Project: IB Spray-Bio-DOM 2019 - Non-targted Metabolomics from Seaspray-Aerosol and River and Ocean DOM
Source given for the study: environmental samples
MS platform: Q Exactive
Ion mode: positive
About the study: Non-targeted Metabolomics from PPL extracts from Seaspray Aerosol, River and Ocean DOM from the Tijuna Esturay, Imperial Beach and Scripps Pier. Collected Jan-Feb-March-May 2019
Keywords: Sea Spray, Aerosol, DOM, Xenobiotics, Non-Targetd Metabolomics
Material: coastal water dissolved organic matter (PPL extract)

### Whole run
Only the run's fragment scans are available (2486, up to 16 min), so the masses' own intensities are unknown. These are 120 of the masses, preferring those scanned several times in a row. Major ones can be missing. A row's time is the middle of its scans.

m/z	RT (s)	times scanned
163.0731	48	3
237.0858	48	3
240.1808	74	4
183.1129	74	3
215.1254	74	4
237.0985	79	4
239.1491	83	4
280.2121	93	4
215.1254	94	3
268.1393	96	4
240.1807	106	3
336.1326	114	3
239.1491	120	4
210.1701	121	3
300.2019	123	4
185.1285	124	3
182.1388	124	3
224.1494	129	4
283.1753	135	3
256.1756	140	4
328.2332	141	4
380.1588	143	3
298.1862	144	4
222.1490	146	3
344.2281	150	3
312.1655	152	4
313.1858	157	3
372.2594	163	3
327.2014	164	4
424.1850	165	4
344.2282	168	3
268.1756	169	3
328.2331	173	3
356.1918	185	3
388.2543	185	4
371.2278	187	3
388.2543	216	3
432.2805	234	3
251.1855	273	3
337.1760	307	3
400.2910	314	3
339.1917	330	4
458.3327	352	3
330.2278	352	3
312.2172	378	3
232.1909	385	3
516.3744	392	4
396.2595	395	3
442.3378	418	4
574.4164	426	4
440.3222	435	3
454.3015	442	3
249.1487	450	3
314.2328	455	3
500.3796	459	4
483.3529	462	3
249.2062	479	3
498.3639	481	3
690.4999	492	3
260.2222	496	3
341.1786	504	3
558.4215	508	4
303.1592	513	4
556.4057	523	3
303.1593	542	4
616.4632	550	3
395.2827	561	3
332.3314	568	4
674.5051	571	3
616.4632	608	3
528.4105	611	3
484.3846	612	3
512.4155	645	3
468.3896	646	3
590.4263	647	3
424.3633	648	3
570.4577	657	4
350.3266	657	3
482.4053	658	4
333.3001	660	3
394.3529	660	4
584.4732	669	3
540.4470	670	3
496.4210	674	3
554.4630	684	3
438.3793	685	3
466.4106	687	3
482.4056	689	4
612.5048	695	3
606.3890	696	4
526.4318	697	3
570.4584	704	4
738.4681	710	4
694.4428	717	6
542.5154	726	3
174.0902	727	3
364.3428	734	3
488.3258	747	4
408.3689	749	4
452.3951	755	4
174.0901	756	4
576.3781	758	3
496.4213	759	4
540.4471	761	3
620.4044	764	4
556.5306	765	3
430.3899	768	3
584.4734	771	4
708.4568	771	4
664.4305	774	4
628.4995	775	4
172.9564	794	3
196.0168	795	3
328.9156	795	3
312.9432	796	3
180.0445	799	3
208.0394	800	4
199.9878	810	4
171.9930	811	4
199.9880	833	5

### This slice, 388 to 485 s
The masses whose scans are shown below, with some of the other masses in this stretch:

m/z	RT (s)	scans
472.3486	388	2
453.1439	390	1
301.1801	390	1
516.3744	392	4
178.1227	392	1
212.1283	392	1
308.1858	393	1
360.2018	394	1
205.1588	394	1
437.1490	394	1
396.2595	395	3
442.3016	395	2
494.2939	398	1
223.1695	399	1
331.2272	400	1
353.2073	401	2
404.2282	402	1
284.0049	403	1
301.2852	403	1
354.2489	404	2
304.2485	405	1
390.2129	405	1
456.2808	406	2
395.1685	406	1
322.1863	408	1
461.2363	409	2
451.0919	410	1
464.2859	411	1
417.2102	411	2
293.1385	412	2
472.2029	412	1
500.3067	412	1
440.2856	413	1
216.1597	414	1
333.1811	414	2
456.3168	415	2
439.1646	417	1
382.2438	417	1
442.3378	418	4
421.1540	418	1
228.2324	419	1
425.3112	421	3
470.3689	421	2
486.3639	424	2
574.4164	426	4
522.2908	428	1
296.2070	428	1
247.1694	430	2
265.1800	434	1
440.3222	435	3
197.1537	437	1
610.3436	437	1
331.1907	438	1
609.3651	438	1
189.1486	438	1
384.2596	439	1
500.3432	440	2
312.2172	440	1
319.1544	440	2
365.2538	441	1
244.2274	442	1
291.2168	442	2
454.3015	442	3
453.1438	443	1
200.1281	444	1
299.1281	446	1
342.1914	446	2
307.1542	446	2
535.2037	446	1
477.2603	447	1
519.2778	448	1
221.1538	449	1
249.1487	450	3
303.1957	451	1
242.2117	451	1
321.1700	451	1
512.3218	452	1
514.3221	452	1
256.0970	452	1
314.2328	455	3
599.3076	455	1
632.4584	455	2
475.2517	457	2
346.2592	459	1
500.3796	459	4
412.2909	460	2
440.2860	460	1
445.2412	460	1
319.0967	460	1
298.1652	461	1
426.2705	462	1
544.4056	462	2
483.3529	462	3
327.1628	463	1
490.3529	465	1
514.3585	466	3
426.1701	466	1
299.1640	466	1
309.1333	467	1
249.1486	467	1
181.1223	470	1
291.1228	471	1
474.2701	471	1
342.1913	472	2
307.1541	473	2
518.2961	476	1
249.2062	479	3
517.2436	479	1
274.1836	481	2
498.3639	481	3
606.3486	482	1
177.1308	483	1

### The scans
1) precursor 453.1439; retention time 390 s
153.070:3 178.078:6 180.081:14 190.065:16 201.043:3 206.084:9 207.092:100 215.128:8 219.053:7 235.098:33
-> Composition C22H22ClN6O3+; not identified further.
Peak assignments:
- m/z 180.081 C13H10N+
- m/z 190.065 C14H8N+
- m/z 207.092 C14H11N2+
- m/z 219.053 C8H12ClN2O3+
- m/z 235.098 C14H11N4+

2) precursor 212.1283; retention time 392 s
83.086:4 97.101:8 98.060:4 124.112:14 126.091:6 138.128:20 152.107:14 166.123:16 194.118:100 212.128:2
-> C11H18NO3+; most likely C11H17NO3 as [M+H]+. No structure assigned.
Peak assignments:
- m/z 97.101 C7H13+
- m/z 124.112 C8H14N+ (C3H4O3 lost)
- m/z 126.091 C7H12NO+ (C4H6O2 lost)
- m/z 138.128 C9H16N+ (C2H2O3 lost)
- m/z 152.107 C9H14NO+ (C2H4O2 lost)
- m/z 166.123 C10H16NO+ (CH2O2 lost)
- m/z 194.118 C11H16NO2+ (H2O lost)
- m/z 212.128 C11H18NO3+ precursor

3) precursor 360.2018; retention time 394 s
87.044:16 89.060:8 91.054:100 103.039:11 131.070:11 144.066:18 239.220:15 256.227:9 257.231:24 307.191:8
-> C17H30NO7+; most likely C17H26O7 as [M+NH4]+. No structure assigned.
Peak assignments:
- m/z 87.044 C4H7O2+
- m/z 89.060 C4H9O2+
- m/z 91.054 C7H7+
- m/z 103.039 C4H7O3+
- m/z 131.070 C6H11O3+
Structure candidates for C17H26O7 [M+NH4]+, most likely first:
- O=C(COCCOCCOCCOCCO)OCc1ccccc1, p=0.11
- O=C(O)COCCOCCOCCOCCOCc1ccccc1, p=0.08
- something else, p=0.81

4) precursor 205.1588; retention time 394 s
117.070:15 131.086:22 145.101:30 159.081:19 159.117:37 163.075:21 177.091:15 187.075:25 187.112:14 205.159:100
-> Composition C14H21O+; not identified further.
Peak assignments:
- m/z 117.070 C9H9+ (C5H12O lost)
- m/z 131.086 C10H11+ (C4H10O lost)
- m/z 145.101 C11H13+ (C3H8O lost)
- m/z 159.117 C12H15+ (C2H6O lost)
- m/z 205.159 C14H21O+ precursor

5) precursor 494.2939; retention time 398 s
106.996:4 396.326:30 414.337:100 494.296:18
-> C27H44NO5S+; most likely C27H43NO5S as [M+H]+. No structure assigned.
Peak assignments:
- m/z 396.326 C27H42NO+ (H2O4S lost)
- m/z 414.337 C27H44NO2+ (SO3 lost)
- m/z 494.296 C27H44NO5S+ precursor
Structure candidates for C27H43NO5S [M+H]+, most likely first:
- CC1CCC2C(C)C3CCC4C(CC5C4CC(=O)C4CC(OS(=O)(=O)O)CCC45C)C3CN2C1 (in silico), p=0.10
- CC1CCC2C(C)C3CCC4C(CC5C4CC(OS(=O)(=O)O)C4CC(=O)CCC45C)C3CN2C1 (in silico), p=0.03
- something else, p=0.87

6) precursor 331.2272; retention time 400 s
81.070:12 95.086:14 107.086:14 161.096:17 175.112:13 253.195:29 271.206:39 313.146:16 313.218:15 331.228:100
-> Composition C21H31O3+; not identified further.
Peak assignments:
- m/z 81.070 C6H9+
- m/z 95.086 C7H11+
- m/z 107.086 C8H11+
- m/z 161.096 C11H13O+
- m/z 175.112 C12H15O+
- m/z 253.195 C19H25+ (C2H6O3 lost)
- m/z 271.206 C19H27O+ (C2H4O2 lost)
- m/z 331.228 C21H31O3+ precursor
Structure candidates for C21H30O3 [M+H]+, most likely first:
- CC(=O)OC1CCC2(C)C(CCC3C4=CCC(=O)C4(C)CCC32)C1, p=0.10
- CC(=O)OC1CCC2(C)C(CCC3C4=CC(=O)CC4(C)CCC32)C1, p=0.07
- CC(=O)OC1CCC2(C)C(CCC3C4CCC(=O)C(C)=C4CC32)C1, p=0.05
- CC(=O)OC1CCC2(C)C3=CC(=O)C4(C)CCCC4C3CCC2C1, p=0.04
- something else, p=0.74

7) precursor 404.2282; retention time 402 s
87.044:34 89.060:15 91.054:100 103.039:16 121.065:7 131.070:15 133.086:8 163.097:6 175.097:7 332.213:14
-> C19H34NO8+; most likely C19H30O8 as [M+NH4]+. No structure assigned.
Peak assignments:
- m/z 87.044 C4H7O2+
- m/z 89.060 C4H9O2+
- m/z 91.054 C7H7+
- m/z 103.039 C4H7O3+
- m/z 121.065 C8H9O+
- m/z 131.070 C6H11O3+
- m/z 163.097 C7H15O4+
- m/z 175.097 C8H15O4+
Structure candidates for C19H30O8 [M+NH4]+, most likely first:
- O=C(COCCOCCOCCOCCOCCO)OCc1ccccc1, p=0.34
- O=C(O)COCCOCCOCCOCCOCCOCc1ccccc1, p=0.28
- something else, p=0.38

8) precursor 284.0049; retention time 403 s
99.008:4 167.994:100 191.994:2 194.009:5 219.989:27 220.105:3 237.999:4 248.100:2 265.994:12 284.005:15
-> [M+H]+ of C11H9NO4S2, probably 2-(1,3-benzothiazol-2-ylsulfanyl)butanedioic acid, O=C(O)CC(Sc1nc2ccccc2s1)C(=O)O.
Peak assignments:
- m/z 99.008 C4H3O3+
- m/z 167.994 C7H6NS2+ from *Sc1nc2ccccc2s1
- m/z 194.009 C9H8NS2+ (C2H2O4 lost)
- m/z 219.989 C10H6NOS2+ (CH2O2 + H2O lost)
- m/z 265.994 C11H8NO3S2+ (H2O lost)
- m/z 284.005 C11H10NO4S2+ precursor
Structure candidates for C11H9NO4S2 [M+H]+, most likely first:
- 2-(1,3-benzothiazol-2-ylsulfanyl)butanedioic acid, O=C(O)CC(Sc1nc2ccccc2s1)C(=O)O, p=0.70
- 2-(4-sulfanyl-1,3-benzothiazol-2-yl)butanedioic acid, O=C(O)CC(C(=O)O)c1nc2c(S)cccc2s1, p=0.04
- something else, p=0.26

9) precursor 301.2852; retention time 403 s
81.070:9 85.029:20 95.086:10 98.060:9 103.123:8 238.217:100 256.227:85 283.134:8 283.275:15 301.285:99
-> C17H37N2O2+; most likely C17H36N2O2 as [M+H]+. No structure assigned.
Peak assignments:
- m/z 81.070 C6H9+
- m/z 85.029 C4H5O2+
- m/z 95.086 C7H11+
- m/z 98.060 C5H8NO+
- m/z 103.123 C5H15N2+
- m/z 238.217 C15H28NO+
- m/z 256.227 C15H30NO2+ (C2H7N lost)
- m/z 283.275 C17H35N2O+ (H2O lost)
- m/z 301.285 C17H37N2O2+ precursor

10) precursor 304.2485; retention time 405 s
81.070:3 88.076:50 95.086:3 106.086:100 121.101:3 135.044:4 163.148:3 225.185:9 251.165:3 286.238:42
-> C16H34NO4+; most likely C16H33NO4 as [M+H]+. No structure assigned.
Peak assignments:
- m/z 88.076 C4H10NO+
- m/z 106.086 C4H12NO2+
- m/z 225.185 C14H25O2+
- m/z 286.238 C16H32NO3+ (H2O lost)
Structure candidates for C16H33NO4 [M+H]+, most likely first:
- O=C(CCCCCCCCCCCO)N(CCO)CCO (in silico), p=0.11
- O=C(CCCCCCCCCCCO)OCCNCCO (in silico), p=0.03
- something else, p=0.86

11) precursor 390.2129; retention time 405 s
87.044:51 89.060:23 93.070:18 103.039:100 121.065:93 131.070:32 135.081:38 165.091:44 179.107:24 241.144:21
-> Tentatively O=C(O)COCCOCCOCCOCCOCCOc1ccccc1 (C18H28O8, [M+NH4]+).
Peak assignments:
- m/z 87.044 C4H7O2+
- m/z 89.060 C4H9O2+
- m/z 93.070 C7H9+
- m/z 103.039 C4H7O3+
- m/z 121.065 C8H9O+
- m/z 131.070 C6H11O3+
- m/z 135.081 C9H11O+
- m/z 165.091 C10H13O2+
- m/z 179.107 C11H15O2+
- m/z 241.144 C13H21O4+
Structure candidates for C18H28O8 [M+NH4]+, most likely first:
- O=C(O)COCCOCCOCCOCCOCCOc1ccccc1, p=0.53
- something else, p=0.47

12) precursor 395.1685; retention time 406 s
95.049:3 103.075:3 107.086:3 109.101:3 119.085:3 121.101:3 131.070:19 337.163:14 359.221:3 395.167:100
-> Appears at about the same time as scan 11, and the two masses fit one molecule, C18H28O8, as [M+NH4]+ there and [M+Na]+ here. So this ion is probably C18H28NaO8+.
Peak assignments:
- m/z 95.049 C6H7O+
- m/z 103.075 C5H11O2+
- m/z 107.086 C8H11+
- m/z 109.101 C8H13+
- m/z 119.085 C9H11+
- m/z 121.101 C9H13+
- m/z 131.070 C6H11O3+
- m/z 337.163 C16H26NaO6+ (C2H2O2 lost)
- m/z 395.167 C18H28NaO8+ precursor

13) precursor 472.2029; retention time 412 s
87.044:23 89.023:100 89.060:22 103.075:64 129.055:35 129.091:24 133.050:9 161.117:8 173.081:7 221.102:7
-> Ion formula probably C18H34NO13+.
Peak assignments:
- m/z 87.044 C4H7O2+
- m/z 89.023 C3H5O3+
- m/z 89.060 C4H9O2+
- m/z 103.075 C5H11O2+
- m/z 129.055 C6H9O3+
- m/z 129.091 C7H13O2+
- m/z 133.050 C5H9O4+
- m/z 161.117 C8H17O3+
- m/z 173.081 C8H13O4+
- m/z 221.102 C9H17O6+

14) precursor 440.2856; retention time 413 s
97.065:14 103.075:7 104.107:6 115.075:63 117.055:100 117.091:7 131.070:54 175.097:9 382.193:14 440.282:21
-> C20H42NO9+; most likely C20H38O9 as [M+NH4]+. No structure assigned.
Peak assignments:
- m/z 97.065 C6H9O+
- m/z 103.075 C5H11O2+
- m/z 115.075 C6H11O2+
- m/z 117.055 C5H9O3+
- m/z 117.091 C6H13O2+
- m/z 131.070 C6H11O3+
- m/z 175.097 C8H15O4+
- m/z 440.282 C20H42NO9+ precursor

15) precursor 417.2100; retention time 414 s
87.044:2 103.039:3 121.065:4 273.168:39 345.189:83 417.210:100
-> C18H34NaO9+; most likely C18H34O9 as [M+Na]+. No structure assigned.
Peak assignments:
- m/z 121.065 C8H9O+
- m/z 273.168 C12H26NaO5+
- m/z 345.189 C15H30NaO7+ (C3H4O2 lost)
- m/z 417.210 C18H34NaO9+ precursor
Structure candidates for C18H34O9 [M+Na]+, most likely first:
- O=C(O)CCOCCCOCCCOCCCOCCCOCCC(=O)O (in silico), p=0.15
- C=CCOCCOCCOCCOCCOCCOCCOCCC(=O)O, p=0.08
- something else, p=0.77

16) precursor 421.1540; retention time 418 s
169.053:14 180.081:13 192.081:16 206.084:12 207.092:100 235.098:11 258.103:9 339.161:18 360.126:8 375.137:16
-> C22H21ClN6O, [M+H]+: Losartan Carboxaldehyde or an isomer (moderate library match). CCCCc1nc(Cl)c(C=O)n1Cc1ccc(-c2ccccc2-c2nn[nH]n2)cc1.
Peak assignments:
- m/z 169.053 C8H10ClN2+
- m/z 180.081 C13H10N+
- m/z 192.081 C14H10N+
- m/z 206.084 C14H10N2+•
- m/z 207.092 C14H11N2+
- m/z 235.098 C14H11N4+
- m/z 258.103 C17H12N3+
- m/z 339.161 C22H19N4+ (H3ClN2O lost)

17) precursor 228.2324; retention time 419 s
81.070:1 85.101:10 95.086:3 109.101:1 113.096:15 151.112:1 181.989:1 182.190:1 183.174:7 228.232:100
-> Composition C14H30NO+; not identified further.
Peak assignments:
- m/z 81.070 C6H9+
- m/z 85.101 C6H13+
- m/z 95.086 C7H11+
- m/z 109.101 C8H13+
- m/z 113.096 C7H13O+
- m/z 182.190 C12H24N+ (C2H6O lost)
- m/z 183.174 C12H23O+ (C2H7N lost)
- m/z 228.232 C14H30NO+ precursor

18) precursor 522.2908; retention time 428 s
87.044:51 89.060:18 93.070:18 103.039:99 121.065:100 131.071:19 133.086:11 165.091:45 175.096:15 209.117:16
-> C24H44NO11+; most likely C24H40O11 as [M+NH4]+. No structure assigned.
Peak assignments:
- m/z 87.044 C4H7O2+
- m/z 89.060 C4H9O2+
- m/z 93.070 C7H9+
- m/z 103.039 C4H7O3+
- m/z 121.065 C8H9O+
- m/z 131.071 C6H11O3+
- m/z 165.091 C10H13O2+
- m/z 175.096 C8H15O4+
- m/z 209.117 C12H17O3+
Structure candidates for C24H40O11 [M+NH4]+, most likely first:
- O=C(O)COCCOCCOCCOCCOCCOCCOCCOCCOc1ccccc1, p=0.27
- something else, p=0.73

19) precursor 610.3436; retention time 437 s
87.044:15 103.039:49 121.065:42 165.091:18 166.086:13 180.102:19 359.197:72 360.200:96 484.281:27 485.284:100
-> Ion formula probably C28H52NO13+.
Peak assignments:
- m/z 87.044 C4H7O2+
- m/z 103.039 C4H7O3+
- m/z 121.065 C8H9O+
- m/z 165.091 C10H13O2+
- m/z 166.086 C9H12NO2+
- m/z 180.102 C10H14NO2+

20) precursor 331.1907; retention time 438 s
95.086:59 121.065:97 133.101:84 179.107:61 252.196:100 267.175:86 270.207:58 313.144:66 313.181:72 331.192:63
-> Composition C20H27O4+; not identified further.
Peak assignments:
- m/z 95.086 C7H11+
- m/z 121.065 C8H9O+
- m/z 179.107 C11H15O2+
- m/z 267.175 C19H23O+ (CH2O2 + H2O lost)
- m/z 313.181 C20H25O3+ (H2O lost)
- m/z 331.192 C20H27O4+ precursor

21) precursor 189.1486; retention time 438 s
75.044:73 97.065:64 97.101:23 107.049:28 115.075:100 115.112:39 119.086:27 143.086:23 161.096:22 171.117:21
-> C10H21O3+; most likely C10H20O3 as [M+H]+. No structure assigned.
Peak assignments:
- m/z 75.044 C3H7O2+
- m/z 97.065 C6H9O+
- m/z 97.101 C7H13+ (C3H8O3 lost)
- m/z 115.075 C6H11O2+ (C4H10O lost)
- m/z 115.112 C7H15O+ (C3H6O2 lost)
- m/z 119.086 C9H11+

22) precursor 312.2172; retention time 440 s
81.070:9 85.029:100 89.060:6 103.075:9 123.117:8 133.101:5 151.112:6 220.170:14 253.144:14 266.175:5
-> [M+H]+ of CAR 10:2, C17H29NO4 (rule-based lipid annotation).
Peak assignments:
- m/z 81.070 C6H9+
- m/z 85.029 C4H5O2+
- m/z 103.075 C5H11O2+
- m/z 123.117 C9H15+
- m/z 151.112 C10H15O+
- m/z 220.170 C14H22NO+ (C3H8O3 lost)
- m/z 253.144 C14H21O4+ (C3H9N lost)
- m/z 266.175 C15H24NO3+ (C2H6O lost)

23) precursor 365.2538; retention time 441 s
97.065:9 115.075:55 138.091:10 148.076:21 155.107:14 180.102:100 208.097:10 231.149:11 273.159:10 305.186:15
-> Composition C18H37O7+; not identified further. A better scan would help confirm this. Some main peaks are unassigned, so the spectrum may be mixed.

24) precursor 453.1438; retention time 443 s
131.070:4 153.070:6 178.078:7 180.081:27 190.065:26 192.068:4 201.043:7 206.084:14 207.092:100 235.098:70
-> Composition C22H22ClN6O3+; not identified further.
Peak assignments:
- m/z 131.070 C6H11O3+
- m/z 153.070 C12H9+
- m/z 180.081 C13H10N+
- m/z 190.065 C14H8N+
- m/z 201.043 C8H10ClN2O2+
- m/z 206.084 C14H10N2+•
- m/z 207.092 C14H11N2+
- m/z 235.098 C14H11N4+

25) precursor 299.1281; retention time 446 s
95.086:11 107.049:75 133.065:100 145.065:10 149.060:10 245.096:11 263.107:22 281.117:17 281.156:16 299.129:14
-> Tentative: Enterolactone (C18H18O4, [M+H]+), O=C1OCC(Cc2cccc(O)c2)C1Cc1cccc(O)c1, or a close isomer.
Peak assignments:
- m/z 107.049 C7H7O+
- m/z 133.065 C9H9O+
- m/z 145.065 C10H9O+
- m/z 149.060 C9H9O2+
- m/z 245.096 C18H13O+ (3 H2O lost)
- m/z 263.107 C18H15O2+ (2 H2O lost)
- m/z 281.117 C18H17O3+ (H2O lost)
- m/z 299.129 C18H19O4+ precursor

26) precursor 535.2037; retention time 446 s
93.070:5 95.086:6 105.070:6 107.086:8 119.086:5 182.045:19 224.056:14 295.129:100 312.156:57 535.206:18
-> Small ions: 107.086 C8H11+, 105.070 C8H9+, 95.086 C7H11+. Ranked ion formulas (unconfirmed): C24H31N4O10+ 0.30. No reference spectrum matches.

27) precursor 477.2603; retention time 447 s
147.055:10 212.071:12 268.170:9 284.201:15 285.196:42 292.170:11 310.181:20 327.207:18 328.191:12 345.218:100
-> C25H37N2O7+; most likely C25H36N2O7 as [M+H]+. No structure assigned.
Peak assignments:
- m/z 147.055 C8H7N2O+
- m/z 212.071 C13H10NO2+
- m/z 268.170 C18H22NO+
- m/z 284.201 C19H26NO+
- m/z 285.196 C18H25N2O+
- m/z 310.181 C20H24NO2+
- m/z 327.207 C20H27N2O2+
- m/z 328.191 C20H26NO3+
- m/z 345.218 C20H29N2O3+

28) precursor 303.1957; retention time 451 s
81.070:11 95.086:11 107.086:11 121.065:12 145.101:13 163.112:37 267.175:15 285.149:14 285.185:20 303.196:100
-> Composition C19H27O3+; not identified further. Class: Steroids and steroid derivatives.
Peak assignments:
- m/z 81.070 C6H9+
- m/z 95.086 C7H11+
- m/z 107.086 C8H11+
- m/z 121.065 C8H9O+
- m/z 145.101 C11H13+
- m/z 163.112 C11H15O+
- m/z 267.175 C19H23O+ (2 H2O lost)
- m/z 285.185 C19H25O2+ (H2O lost)
- m/z 303.196 C19H27O3+ precursor

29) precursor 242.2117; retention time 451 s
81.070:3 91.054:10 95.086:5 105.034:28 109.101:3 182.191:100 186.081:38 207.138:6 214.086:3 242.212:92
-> C14H28NO2+; most likely C14H27NO2 as [M+H]+. No structure assigned. Class: Carboxylic acids and derivatives.
Peak assignments:
- m/z 91.054 C7H7+
- m/z 95.086 C7H11+
- m/z 182.191 C12H24N+ (C2H4O2 lost)
- m/z 242.212 C14H28NO2+ precursor

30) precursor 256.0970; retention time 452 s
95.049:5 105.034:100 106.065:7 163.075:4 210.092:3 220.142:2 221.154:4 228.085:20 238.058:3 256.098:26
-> Composition C15H14NO3+; not identified further.
Peak assignments:
- m/z 95.049 C6H7O+
- m/z 105.034 C7H5O+
- m/z 106.065 C7H8N+
- m/z 163.075 C10H11O2+ (C5H3NO lost)
- m/z 256.098 C15H14NO3+ precursor

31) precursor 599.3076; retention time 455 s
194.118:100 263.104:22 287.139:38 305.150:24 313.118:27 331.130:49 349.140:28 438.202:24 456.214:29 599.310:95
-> C31H43N4O8+; most likely C31H42N4O8 as [M+H]+. No structure assigned.
Peak assignments:
- m/z 194.118 C11H16NO2+
- m/z 263.104 C13H15N2O4+
- m/z 287.139 C16H19N2O3+
- m/z 305.150 C16H21N2O4+
- m/z 313.118 C17H17N2O4+
- m/z 331.130 C17H19N2O5+
- m/z 349.140 C17H21N2O6+
- m/z 438.202 C24H28N3O5+
- m/z 456.214 C24H30N3O6+
- m/z 599.310 C31H43N4O8+ precursor

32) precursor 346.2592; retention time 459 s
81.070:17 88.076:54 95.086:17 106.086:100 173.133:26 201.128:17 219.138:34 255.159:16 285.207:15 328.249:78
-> C18H36NO5+; most likely C18H35NO5 as [M+H]+. No structure assigned.
Peak assignments:
- m/z 81.070 C6H9+
- m/z 88.076 C4H10NO+
- m/z 95.086 C7H11+
- m/z 106.086 C4H12NO2+
- m/z 173.133 C13H17+
- m/z 285.207 C16H29O4+ (C2H7NO lost)
- m/z 328.249 C18H34NO4+ (H2O lost)

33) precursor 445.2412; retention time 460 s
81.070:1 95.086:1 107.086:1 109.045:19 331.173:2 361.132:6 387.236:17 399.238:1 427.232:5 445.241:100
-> Composition C20H38NaO9+; not identified further. Another ion of the same compound would help confirm this.

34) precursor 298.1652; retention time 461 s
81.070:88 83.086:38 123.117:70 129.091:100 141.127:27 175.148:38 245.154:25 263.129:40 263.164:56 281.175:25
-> C15H24NO5+; most likely C15H20O5 as [M+NH4]+. No structure assigned.
Peak assignments:
- m/z 81.070 C6H9+
- m/z 83.086 C6H11+
- m/z 123.117 C9H15+
- m/z 129.091 C7H13O2+
- m/z 141.127 C9H17O+
- m/z 175.148 C13H19+
- m/z 263.129 C15H19O4+ (H2O + NH3 lost)

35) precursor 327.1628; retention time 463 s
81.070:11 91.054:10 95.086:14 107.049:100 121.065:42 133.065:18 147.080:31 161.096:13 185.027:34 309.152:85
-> Ion formula probably C17H27O4S+.
Peak assignments:
- m/z 81.070 C6H9+
- m/z 91.054 C7H7+
- m/z 95.086 C7H11+
- m/z 107.049 C7H7O+
- m/z 121.065 C8H9O+
- m/z 133.065 C9H9O+
- m/z 147.080 C10H11O+
- m/z 161.096 C11H13O+
- m/z 185.027 C8H9O3S+
- m/z 309.152 C17H25O3S+ (H2O lost)

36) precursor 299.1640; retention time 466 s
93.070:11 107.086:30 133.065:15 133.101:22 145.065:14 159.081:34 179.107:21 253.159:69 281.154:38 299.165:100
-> Composition C19H23O3+; not identified further.
Peak assignments:
- m/z 93.070 C7H9+
- m/z 107.086 C8H11+
- m/z 133.065 C9H9O+
- m/z 145.065 C10H9O+
- m/z 159.081 C11H11O+
- m/z 179.107 C11H15O2+
- m/z 253.159 C18H21O+ (CH2O2 lost)
- m/z 281.154 C19H21O2+ (H2O lost)
- m/z 299.165 C19H23O3+ precursor
Structure candidates for C19H22O3 [M+H]+, most likely first:
- CC12CCC3c4ccc(O)cc4CCC3C1CC=C2C(=O)O, p=0.09
- CC12C=CC(=O)C=C1C1CC1C1C2CCC2(C)C(=O)OCC12, p=0.04
- something else, p=0.87

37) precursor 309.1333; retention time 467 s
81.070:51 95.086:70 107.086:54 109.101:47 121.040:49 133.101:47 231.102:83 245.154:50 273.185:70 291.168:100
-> C16H21O6+; most likely C16H20O6 as [M+H]+. No structure assigned.
Peak assignments:
- m/z 81.070 C6H9+
- m/z 95.086 C7H11+
- m/z 107.086 C8H11+
- m/z 109.101 C8H13+
- m/z 231.102 C14H15O3+ (C2H6O3 lost)

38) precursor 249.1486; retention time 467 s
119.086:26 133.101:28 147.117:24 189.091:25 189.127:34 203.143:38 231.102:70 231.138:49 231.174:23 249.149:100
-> C15H21O3+; most likely C15H20O3 as [M+H]+. No structure assigned.
Peak assignments:
- m/z 119.086 C9H11+
- m/z 147.117 C11H15+
- m/z 189.091 C12H13O2+ (C3H8O lost)
- m/z 189.127 C13H17O+ (C2H4O2 lost)
- m/z 203.143 C14H19O+ (CH2O2 lost)
- m/z 231.138 C15H19O2+ (H2O lost)
- m/z 249.149 C15H21O3+ precursor
Structure candidates for C15H20O3 [M+H]+, most likely first:
- Terrecyclic Acid, C=C1C(=O)CC2C3CCC(C(=O)O)C12CC3(C)C, p=0.06
- parthenolide, C=C1C(=O)OC2C1CCC(C)=CCCC1(C)OC21, p=0.05
- something else, p=0.89

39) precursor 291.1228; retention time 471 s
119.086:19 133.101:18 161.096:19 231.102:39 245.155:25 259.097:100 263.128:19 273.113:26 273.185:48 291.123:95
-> Appears at about the same time as scan 37, and together they fit one molecule, C16H20O6, as [M+H]+ there and [M+H-H2O]+ here. That would make the ion C16H19O5+.
Peak assignments:
- m/z 119.086 C9H11+
- m/z 161.096 C11H13O+
- m/z 231.102 C14H15O3+ (C2H4O2 lost)
- m/z 259.097 C15H15O4+ (CH4O lost)
- m/z 263.128 C15H19O4+ (CO lost)
- m/z 273.113 C16H17O4+ (H2O lost)
- m/z 291.123 C16H19O5+ precursor

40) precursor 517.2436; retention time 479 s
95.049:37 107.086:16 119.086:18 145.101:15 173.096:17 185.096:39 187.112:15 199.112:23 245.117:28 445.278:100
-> C28H37O9+; most likely C28H36O9 as [M+H]+. No structure assigned.
Peak assignments:
- m/z 95.049 C6H7O+
- m/z 107.086 C8H11+
- m/z 119.086 C9H11+
- m/z 145.101 C11H13+
- m/z 173.096 C12H13O+
- m/z 185.096 C13H13O+
- m/z 187.112 C13H15O+
- m/z 199.112 C14H15O+
- m/z 245.117 C15H17O3+

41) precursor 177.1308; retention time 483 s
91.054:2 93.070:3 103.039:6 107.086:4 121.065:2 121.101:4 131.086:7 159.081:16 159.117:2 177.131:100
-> No confident formula. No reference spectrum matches.

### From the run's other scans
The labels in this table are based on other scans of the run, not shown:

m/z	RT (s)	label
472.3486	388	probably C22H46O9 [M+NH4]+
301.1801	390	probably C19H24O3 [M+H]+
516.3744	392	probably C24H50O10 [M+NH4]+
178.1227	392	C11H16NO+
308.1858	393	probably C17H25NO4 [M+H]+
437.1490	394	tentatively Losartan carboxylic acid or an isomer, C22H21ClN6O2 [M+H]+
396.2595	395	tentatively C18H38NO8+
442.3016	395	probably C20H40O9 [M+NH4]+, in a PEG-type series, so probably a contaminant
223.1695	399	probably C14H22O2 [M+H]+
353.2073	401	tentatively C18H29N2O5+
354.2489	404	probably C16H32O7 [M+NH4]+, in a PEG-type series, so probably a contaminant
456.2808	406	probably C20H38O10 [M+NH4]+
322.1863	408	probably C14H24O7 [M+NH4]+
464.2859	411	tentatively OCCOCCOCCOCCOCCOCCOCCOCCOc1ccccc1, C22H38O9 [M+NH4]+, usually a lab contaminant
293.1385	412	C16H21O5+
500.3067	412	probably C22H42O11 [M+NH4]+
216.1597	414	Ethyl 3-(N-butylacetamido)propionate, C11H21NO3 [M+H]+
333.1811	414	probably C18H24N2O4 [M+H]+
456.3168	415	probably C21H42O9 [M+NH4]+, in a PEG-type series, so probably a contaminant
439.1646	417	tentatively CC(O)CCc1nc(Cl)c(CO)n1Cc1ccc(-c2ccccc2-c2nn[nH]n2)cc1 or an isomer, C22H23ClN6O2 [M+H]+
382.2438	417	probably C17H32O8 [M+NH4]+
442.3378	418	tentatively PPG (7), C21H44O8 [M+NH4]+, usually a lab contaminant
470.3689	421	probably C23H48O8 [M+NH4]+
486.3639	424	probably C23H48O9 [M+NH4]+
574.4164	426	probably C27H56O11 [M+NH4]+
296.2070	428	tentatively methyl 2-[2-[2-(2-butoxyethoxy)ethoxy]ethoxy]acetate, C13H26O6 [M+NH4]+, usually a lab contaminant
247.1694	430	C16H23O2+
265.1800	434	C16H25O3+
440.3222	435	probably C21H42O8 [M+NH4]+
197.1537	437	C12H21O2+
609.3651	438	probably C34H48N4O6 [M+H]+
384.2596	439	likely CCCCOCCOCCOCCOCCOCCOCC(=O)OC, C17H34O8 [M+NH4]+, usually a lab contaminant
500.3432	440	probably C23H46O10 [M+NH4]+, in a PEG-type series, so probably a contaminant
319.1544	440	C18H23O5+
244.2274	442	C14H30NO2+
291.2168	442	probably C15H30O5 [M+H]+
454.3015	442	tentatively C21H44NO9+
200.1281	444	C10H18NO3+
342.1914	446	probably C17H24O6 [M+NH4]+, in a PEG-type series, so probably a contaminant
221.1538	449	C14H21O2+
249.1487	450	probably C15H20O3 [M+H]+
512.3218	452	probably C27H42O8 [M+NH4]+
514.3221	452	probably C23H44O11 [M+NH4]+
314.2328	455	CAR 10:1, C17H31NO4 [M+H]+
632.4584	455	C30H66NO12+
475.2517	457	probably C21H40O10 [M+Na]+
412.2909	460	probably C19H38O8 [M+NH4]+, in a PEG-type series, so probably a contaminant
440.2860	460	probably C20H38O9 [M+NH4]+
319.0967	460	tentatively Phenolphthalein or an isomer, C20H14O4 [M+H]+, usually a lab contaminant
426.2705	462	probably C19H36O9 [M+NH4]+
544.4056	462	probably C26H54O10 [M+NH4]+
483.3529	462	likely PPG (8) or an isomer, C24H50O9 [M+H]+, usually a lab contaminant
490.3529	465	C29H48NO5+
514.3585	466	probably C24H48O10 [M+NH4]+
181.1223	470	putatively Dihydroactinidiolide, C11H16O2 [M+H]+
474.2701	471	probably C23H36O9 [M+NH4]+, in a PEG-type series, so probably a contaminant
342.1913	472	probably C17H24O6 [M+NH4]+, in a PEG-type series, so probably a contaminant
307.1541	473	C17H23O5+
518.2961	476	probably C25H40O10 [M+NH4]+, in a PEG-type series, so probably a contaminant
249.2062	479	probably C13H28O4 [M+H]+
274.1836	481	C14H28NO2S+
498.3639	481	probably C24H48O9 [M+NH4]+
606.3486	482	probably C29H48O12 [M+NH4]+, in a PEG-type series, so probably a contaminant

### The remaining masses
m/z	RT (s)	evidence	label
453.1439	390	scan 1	C22H22ClN6O3+
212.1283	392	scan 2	probably C11H17NO3 [M+H]+
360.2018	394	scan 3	probably C17H26O7 [M+NH4]+
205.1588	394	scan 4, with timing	probably [M+H-H2O]+ of the molecule that gives 223.1695 (C14H22O2)
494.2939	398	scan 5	probably C27H43NO5S [M+H]+
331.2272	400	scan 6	C21H31O3+
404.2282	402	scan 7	probably C19H30O8 [M+NH4]+
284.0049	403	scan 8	likely 2-(1,3-benzothiazol-2-ylsulfanyl)butanedioic acid, C11H9NO4S2 [M+H]+
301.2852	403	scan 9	probably C17H36N2O2 [M+H]+
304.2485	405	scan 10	probably C16H33NO4 [M+H]+
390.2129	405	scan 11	tentatively O=C(O)COCCOCCOCCOCCOCCOc1ccccc1, C18H28O8 [M+NH4]+, usually a lab contaminant
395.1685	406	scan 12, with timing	probably [M+Na]+ of the molecule that gives 390.2129 (tentatively O=C(O)COCCOCCOCCOCCOCCOc1ccccc1), usually a lab contaminant
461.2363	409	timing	probably [M+Na]+ of the molecule that gives 456.2808 (C20H38O10)
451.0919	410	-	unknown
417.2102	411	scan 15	probably C18H34O9 [M+Na]+
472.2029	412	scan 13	tentatively C18H34NO13+
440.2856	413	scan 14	probably C20H38O9 [M+NH4]+
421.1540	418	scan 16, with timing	tentatively Losartan Carboxaldehyde or an isomer, C22H21ClN6O [M+H]+, though it may just be [M+H-H2O]+ of the molecule that gives 439.1646 (C22H23ClN6O2)
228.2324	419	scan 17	C14H30NO+
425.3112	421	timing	probably [M+H]+ of the molecule that gives 442.3378 (tentatively PPG (7)), usually a lab contaminant
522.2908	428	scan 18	probably C24H40O11 [M+NH4]+
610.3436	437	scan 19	tentatively C28H52NO13+
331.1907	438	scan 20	C20H27O4+
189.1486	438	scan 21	probably C10H20O3 [M+H]+
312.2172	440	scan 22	CAR 10:2, C17H29NO4 [M+H]+
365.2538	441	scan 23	probably C18H37O7+ (the spectrum may be mixed)
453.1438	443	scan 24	C22H22ClN6O3+
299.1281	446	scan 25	tentatively Enterolactone or an isomer, C18H18O4 [M+H]+
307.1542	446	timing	probably [M+H-H2O]+ of the molecule that gives 342.1914 (C17H24O6), in a PEG-type series, so probably a contaminant
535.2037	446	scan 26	unknown
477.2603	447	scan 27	probably C25H36N2O7 [M+H]+
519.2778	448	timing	probably [M+Na]+ of the molecule that gives 514.3221 (C23H44O11)
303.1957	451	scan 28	C19H27O3+
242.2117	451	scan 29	probably C14H27NO2 [M+H]+
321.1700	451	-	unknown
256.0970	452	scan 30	C15H14NO3+
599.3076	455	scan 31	probably C31H42N4O8 [M+H]+
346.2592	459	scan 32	probably C18H35NO5 [M+H]+
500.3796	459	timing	probably [M+NH4]+ of the molecule that gives 483.3529 (likely PPG (8) or an isomer), usually a lab contaminant
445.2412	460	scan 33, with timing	probably [M+Na]+ of the molecule that gives 440.2860 (C20H38O9)
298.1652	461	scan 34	probably C15H20O5 [M+NH4]+, in a PEG-type series, so probably a contaminant
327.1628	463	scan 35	tentatively C17H27O4S+
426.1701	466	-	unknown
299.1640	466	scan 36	C19H23O3+
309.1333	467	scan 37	probably C16H20O6 [M+H]+
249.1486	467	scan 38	probably C15H20O3 [M+H]+
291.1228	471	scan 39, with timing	probably [M+H-H2O]+ of the molecule that gives 309.1333 (C16H20O6)
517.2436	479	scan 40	probably C28H36O9 [M+H]+
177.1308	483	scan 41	unknown

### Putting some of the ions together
- At 399 s, 2 masses probably come from one molecule, C14H22O2: 223.1695 [M+H]+ and 205.1588 [M+H-H2O]+.
- At 405 s, 2 masses probably come from one molecule, tentatively O=C(O)COCCOCCOCCOCCOCCOc1ccccc1 (C18H28O8), usually a lab contaminant: 390.2129 [M+NH4]+ and 395.1685 [M+Na]+.
- At 406 s, 2 masses probably come from one molecule, C20H38O10: 456.2808 [M+NH4]+ and 461.2363 [M+Na]+.
- At 418 s, 2 masses probably come from one molecule, tentatively PPG (7) (C21H44O8), usually a lab contaminant: 442.3378 [M+NH4]+ and 425.3112 [M+H]+.
- At 446 s, 2 masses probably come from one molecule, C17H24O6, in a PEG-type series, so probably a contaminant: 342.1914 [M+NH4]+ and 307.1542 [M+H-H2O]+.
- At 452 s, 2 masses probably come from one molecule, C23H44O11: 514.3221 [M+NH4]+ and 519.2778 [M+Na]+.
- At 460 s, 2 masses probably come from one molecule, C20H38O9: 440.2860 [M+NH4]+ and 445.2412 [M+Na]+.
- At 462 s, 2 masses probably come from one molecule, likely PPG (8) or an isomer (C24H50O9), usually a lab contaminant: 483.3529 [M+H]+ and 500.3796 [M+NH4]+.
- At 467 s, 2 masses probably come from one molecule, C16H20O6: 309.1333 [M+H]+ and 291.1228 [M+H-H2O]+.